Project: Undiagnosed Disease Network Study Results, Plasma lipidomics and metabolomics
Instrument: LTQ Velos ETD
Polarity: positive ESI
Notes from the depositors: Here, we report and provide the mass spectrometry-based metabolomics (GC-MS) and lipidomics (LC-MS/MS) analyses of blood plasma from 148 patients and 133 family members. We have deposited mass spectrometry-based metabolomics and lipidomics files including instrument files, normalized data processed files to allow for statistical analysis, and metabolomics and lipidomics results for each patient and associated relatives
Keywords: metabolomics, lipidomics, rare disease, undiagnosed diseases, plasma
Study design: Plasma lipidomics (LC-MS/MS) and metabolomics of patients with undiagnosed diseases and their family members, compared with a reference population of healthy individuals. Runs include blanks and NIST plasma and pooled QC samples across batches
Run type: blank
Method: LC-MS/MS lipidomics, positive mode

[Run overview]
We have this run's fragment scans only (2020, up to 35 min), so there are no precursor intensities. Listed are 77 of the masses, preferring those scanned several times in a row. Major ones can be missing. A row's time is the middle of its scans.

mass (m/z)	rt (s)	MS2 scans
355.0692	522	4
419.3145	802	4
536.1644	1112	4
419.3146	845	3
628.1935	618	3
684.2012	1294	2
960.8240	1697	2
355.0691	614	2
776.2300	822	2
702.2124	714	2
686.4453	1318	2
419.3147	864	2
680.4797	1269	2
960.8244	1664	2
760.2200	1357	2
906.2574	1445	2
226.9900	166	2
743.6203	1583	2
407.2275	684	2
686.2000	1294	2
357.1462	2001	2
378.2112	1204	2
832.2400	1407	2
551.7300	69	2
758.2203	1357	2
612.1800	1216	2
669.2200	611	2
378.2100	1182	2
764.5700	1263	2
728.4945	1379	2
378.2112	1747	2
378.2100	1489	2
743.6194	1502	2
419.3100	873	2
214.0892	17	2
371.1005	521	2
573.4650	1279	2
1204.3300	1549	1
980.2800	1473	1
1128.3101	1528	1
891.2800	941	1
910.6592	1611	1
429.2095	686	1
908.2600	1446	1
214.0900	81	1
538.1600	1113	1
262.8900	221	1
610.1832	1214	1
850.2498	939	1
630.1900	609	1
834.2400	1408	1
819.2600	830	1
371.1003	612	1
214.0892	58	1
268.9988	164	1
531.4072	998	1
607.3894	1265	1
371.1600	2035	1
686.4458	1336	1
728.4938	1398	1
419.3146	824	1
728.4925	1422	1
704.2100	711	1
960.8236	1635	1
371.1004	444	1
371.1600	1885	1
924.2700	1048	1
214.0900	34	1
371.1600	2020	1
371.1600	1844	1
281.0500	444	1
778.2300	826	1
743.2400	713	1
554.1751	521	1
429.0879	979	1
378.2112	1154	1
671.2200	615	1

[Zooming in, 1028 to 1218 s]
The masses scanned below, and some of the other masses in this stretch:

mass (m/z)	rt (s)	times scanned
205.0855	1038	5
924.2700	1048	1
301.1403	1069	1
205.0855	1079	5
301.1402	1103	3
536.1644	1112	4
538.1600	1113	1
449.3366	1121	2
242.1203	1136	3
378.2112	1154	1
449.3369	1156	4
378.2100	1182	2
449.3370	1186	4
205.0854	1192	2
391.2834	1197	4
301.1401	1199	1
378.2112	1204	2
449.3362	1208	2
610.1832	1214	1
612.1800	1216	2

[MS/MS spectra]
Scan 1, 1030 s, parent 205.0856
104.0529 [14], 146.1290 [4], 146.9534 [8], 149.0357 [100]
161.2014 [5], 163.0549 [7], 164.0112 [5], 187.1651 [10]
Tentative composition C12H13O3+. This scan alone may not settle the call. Some main peaks are unassigned, so the spectrum may be mixed.

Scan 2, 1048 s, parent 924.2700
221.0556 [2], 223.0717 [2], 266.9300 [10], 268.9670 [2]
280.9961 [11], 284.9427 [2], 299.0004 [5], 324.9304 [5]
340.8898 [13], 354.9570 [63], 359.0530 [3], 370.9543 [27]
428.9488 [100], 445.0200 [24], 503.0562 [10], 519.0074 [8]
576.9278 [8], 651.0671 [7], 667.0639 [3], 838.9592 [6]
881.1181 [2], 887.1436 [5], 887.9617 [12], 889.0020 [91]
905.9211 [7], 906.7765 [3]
Likely siloxane background ion. This scan alone may not settle the call.

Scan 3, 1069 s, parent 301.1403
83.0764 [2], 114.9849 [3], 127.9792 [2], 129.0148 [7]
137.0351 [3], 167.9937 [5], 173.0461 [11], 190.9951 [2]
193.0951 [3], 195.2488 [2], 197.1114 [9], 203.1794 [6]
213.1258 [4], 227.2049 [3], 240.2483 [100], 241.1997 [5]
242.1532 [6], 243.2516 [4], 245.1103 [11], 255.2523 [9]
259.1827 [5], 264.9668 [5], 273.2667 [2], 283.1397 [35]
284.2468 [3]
Tentative composition C16H22NaO4+. This scan alone may not settle the call.

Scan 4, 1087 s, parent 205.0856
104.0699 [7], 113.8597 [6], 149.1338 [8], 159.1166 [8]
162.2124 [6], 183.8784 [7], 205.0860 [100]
Tentative composition C12H13O3+. This scan alone may not settle the call.

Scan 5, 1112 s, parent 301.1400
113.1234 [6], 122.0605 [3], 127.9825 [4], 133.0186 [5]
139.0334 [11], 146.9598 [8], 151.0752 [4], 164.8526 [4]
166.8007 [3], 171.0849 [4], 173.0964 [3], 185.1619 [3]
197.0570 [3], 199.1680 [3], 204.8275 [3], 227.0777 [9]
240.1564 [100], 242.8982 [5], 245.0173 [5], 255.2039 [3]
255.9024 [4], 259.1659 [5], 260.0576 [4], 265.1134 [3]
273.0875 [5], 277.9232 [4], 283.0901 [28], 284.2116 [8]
Composition C16H22NaO4+; not identified further. This ion alone may not settle the call.

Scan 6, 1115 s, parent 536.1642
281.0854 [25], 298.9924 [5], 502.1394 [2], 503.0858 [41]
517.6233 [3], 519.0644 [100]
Likely siloxane background ion. This scan alone may not settle the call.

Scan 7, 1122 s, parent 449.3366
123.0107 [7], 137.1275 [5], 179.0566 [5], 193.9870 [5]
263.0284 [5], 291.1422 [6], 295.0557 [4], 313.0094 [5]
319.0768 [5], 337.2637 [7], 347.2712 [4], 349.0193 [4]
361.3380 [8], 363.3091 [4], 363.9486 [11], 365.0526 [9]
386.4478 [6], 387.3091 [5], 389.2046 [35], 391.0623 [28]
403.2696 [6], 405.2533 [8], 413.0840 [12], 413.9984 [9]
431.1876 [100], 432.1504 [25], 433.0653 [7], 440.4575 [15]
Tentative composition C26H45N2O4+. This scan alone may not settle the call. Some main peaks are unassigned, so the spectrum may be mixed.

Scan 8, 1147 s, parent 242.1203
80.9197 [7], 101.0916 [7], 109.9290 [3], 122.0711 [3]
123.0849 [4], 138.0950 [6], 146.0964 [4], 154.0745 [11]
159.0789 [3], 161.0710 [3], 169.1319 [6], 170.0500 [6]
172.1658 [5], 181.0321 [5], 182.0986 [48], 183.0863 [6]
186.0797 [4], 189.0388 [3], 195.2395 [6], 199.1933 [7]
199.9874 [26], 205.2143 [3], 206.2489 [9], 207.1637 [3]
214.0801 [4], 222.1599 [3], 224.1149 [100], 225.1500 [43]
Tentative composition C12H20NO2S+. This scan alone may not settle the call. Some main peaks are unassigned, so the spectrum may be mixed.

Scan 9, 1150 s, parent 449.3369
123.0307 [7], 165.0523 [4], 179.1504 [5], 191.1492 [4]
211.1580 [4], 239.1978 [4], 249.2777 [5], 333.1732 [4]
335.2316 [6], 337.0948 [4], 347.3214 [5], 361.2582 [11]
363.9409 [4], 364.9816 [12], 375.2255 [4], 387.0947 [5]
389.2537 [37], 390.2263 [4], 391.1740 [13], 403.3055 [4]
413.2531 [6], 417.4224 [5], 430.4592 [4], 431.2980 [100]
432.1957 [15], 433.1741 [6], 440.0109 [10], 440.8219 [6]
Tentative composition C26H45N2O4+. This scan alone may not settle the call. Some main peaks are unassigned, so the spectrum may be mixed.

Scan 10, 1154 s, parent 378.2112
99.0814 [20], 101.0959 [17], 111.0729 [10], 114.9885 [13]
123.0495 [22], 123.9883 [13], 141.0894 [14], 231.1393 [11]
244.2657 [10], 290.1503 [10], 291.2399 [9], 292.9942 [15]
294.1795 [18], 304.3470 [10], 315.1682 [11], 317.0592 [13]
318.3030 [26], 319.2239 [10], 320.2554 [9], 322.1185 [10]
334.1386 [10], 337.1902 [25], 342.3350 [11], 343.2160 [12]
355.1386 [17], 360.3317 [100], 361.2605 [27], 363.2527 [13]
Small ions: 99.0814 C6H11O+.

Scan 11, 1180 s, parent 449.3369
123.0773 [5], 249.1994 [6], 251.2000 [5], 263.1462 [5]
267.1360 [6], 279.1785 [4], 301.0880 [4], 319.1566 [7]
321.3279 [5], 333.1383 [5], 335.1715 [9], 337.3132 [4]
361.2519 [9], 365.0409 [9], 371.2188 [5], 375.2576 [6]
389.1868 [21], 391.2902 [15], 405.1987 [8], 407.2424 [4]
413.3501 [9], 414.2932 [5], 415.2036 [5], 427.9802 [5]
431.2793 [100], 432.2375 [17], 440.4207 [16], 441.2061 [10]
Tentative composition C26H45N2O4+. This scan alone may not settle the call. Some main peaks are unassigned, so the spectrum may be mixed.

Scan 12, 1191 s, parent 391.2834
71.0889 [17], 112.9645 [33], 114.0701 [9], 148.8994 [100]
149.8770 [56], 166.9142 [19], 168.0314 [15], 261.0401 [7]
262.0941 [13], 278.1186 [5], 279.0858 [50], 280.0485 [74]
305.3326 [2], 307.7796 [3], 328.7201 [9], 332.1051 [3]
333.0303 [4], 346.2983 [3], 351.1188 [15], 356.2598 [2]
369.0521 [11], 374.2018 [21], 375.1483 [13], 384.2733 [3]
Tentative composition C24H39O4+. This scan alone may not settle the call. Some main peaks are unassigned, so the spectrum may be mixed.

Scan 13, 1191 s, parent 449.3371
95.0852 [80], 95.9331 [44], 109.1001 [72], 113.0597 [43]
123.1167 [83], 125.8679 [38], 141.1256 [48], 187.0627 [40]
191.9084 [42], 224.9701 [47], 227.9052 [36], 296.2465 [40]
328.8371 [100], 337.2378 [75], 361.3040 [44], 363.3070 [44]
Tentative composition C26H45N2O4+. This scan alone may not settle the call.
Peak formulas, by exact mass:
95.0852 C7H11+
109.1001 C8H13+
113.0597 C6H9O2+
123.1167 C9H15+
187.0627 C11H9NO2+•
337.2378 C20H33O4+ (C6H12N2 lost)
361.3040 C19H41N2O4+ (C7H4 lost)
Ranked candidates for C26H44N2O4 [M+H]+:
19-(2-nitrophenyl)nonadecylcarbamic acid, O=C(O)NCCCCCCCCCCCCCCCCCCCc1ccccc1[N+](=O)[O-] 10%
not listed 90%

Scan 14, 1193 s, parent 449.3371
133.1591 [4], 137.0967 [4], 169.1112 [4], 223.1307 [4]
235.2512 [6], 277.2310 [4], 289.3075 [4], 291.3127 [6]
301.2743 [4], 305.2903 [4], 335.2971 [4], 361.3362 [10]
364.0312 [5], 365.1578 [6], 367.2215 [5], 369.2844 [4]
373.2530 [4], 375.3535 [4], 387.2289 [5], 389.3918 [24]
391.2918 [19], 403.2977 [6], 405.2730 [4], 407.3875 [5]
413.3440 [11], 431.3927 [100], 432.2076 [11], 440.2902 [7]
Tentative composition C26H45N2O4+. This scan alone may not settle the call. Some main peaks are unassigned, so the spectrum may be mixed.

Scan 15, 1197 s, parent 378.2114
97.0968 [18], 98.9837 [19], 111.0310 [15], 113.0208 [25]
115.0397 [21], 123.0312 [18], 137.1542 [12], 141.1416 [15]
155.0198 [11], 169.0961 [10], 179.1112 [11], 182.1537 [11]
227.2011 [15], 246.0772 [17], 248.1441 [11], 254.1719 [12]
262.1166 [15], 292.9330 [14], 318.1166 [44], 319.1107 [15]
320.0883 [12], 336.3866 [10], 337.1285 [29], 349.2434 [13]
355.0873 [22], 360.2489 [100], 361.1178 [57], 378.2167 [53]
Small ions: 115.0397 C5H7O3+.

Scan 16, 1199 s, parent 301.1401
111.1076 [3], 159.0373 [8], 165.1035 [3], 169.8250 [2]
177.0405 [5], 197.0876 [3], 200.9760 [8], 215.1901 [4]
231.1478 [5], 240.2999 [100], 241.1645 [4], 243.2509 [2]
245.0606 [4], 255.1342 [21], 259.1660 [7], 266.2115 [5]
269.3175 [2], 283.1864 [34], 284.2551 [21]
Composition C16H22NaO4+; not identified further. This ion alone may not settle the call.

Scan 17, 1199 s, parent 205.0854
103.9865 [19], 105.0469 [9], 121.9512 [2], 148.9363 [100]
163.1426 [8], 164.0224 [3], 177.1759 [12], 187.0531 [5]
Tentative composition C12H13O3+. This scan alone may not settle the call. Some main peaks are unassigned, so the spectrum may be mixed.

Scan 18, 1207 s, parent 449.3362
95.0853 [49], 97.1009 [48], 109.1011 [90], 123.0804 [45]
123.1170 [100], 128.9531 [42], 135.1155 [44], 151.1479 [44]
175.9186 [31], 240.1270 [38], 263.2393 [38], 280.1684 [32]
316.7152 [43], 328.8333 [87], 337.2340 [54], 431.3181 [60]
Tentative composition C26H45N2O4+. This scan alone may not settle the call.
Peak formulas, by exact mass:
95.0853 C7H11+
97.1009 C7H13+
109.1011 C8H13+
123.0804 C8H11O+
123.1170 C9H15+
151.1479 C11H19+
240.1270 C15H16N2O+•
280.1684 C16H24O4+•
Ranked candidates for C26H44N2O4 [M+H]+:
19-(2-nitrophenyl)nonadecylcarbamic acid, O=C(O)NCCCCCCCCCCCCCCCCCCCc1ccccc1[N+](=O)[O-] 10%
not listed 90%

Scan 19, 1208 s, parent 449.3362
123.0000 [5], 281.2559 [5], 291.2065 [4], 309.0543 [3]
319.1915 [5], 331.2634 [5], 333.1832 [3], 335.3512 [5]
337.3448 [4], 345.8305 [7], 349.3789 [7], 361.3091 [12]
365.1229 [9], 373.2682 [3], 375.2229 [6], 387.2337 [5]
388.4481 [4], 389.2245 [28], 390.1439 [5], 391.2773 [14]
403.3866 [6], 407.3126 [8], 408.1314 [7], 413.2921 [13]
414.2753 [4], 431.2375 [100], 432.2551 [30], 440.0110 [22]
Tentative composition C26H45N2O4+. This scan alone may not settle the call. Some main peaks are unassigned, so the spectrum may be mixed.

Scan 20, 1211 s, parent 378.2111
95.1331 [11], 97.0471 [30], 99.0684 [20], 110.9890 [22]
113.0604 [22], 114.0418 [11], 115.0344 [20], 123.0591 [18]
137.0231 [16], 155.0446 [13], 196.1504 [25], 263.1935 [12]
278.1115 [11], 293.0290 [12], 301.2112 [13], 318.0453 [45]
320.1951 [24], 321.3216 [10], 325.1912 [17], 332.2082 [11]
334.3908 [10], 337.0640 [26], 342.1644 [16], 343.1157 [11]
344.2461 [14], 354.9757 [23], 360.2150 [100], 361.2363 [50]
Tentative composition C17H32NO8+. This scan alone may not settle the call. Some main peaks are unassigned, so the spectrum may be mixed.

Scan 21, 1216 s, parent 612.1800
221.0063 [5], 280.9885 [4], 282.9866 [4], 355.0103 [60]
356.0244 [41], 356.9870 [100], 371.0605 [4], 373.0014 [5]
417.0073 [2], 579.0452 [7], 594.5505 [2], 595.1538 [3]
Tentative formulas, best first: C29H30N3O12+ 0.09.

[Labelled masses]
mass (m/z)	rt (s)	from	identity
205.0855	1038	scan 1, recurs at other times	tentatively C12H13O3+ (the spectrum may be mixed) (perhaps background, or a peak's tail)
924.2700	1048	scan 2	probably a siloxane background ion
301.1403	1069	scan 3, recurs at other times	tentatively C16H22NaO4+ (perhaps background, or a peak's tail)
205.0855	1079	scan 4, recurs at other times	tentatively C12H13O3+ (perhaps background, or a peak's tail)
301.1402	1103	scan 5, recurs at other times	probably C16H22NaO4+ (perhaps background, or a peak's tail)
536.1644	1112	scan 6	probably a siloxane background ion
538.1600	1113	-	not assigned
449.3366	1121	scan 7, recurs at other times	tentatively C26H45N2O4+ (the spectrum may be mixed) (perhaps background, or a peak's tail)
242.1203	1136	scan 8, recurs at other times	tentatively C12H20NO2S+ (the spectrum may be mixed) (perhaps background, or a peak's tail)
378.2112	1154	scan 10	not assigned
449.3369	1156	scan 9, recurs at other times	tentatively C26H45N2O4+ (the spectrum may be mixed) (perhaps background, or a peak's tail)
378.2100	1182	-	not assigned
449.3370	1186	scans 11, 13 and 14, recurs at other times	tentatively C26H45N2O4+ (the spectrum may be mixed) (perhaps background, or a peak's tail)
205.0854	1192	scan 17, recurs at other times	tentatively C12H13O3+ (the spectrum may be mixed) (perhaps background, or a peak's tail)
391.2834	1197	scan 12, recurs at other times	tentatively C24H39O4+ (the spectrum may be mixed) (perhaps background, or a peak's tail)
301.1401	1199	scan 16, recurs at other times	probably C16H22NaO4+ (perhaps background, or a peak's tail)
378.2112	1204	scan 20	tentatively C17H32NO8+ (the spectrum may be mixed)
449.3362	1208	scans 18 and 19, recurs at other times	tentatively C26H45N2O4+ (perhaps background, or a peak's tail)
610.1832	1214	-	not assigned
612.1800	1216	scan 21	not assigned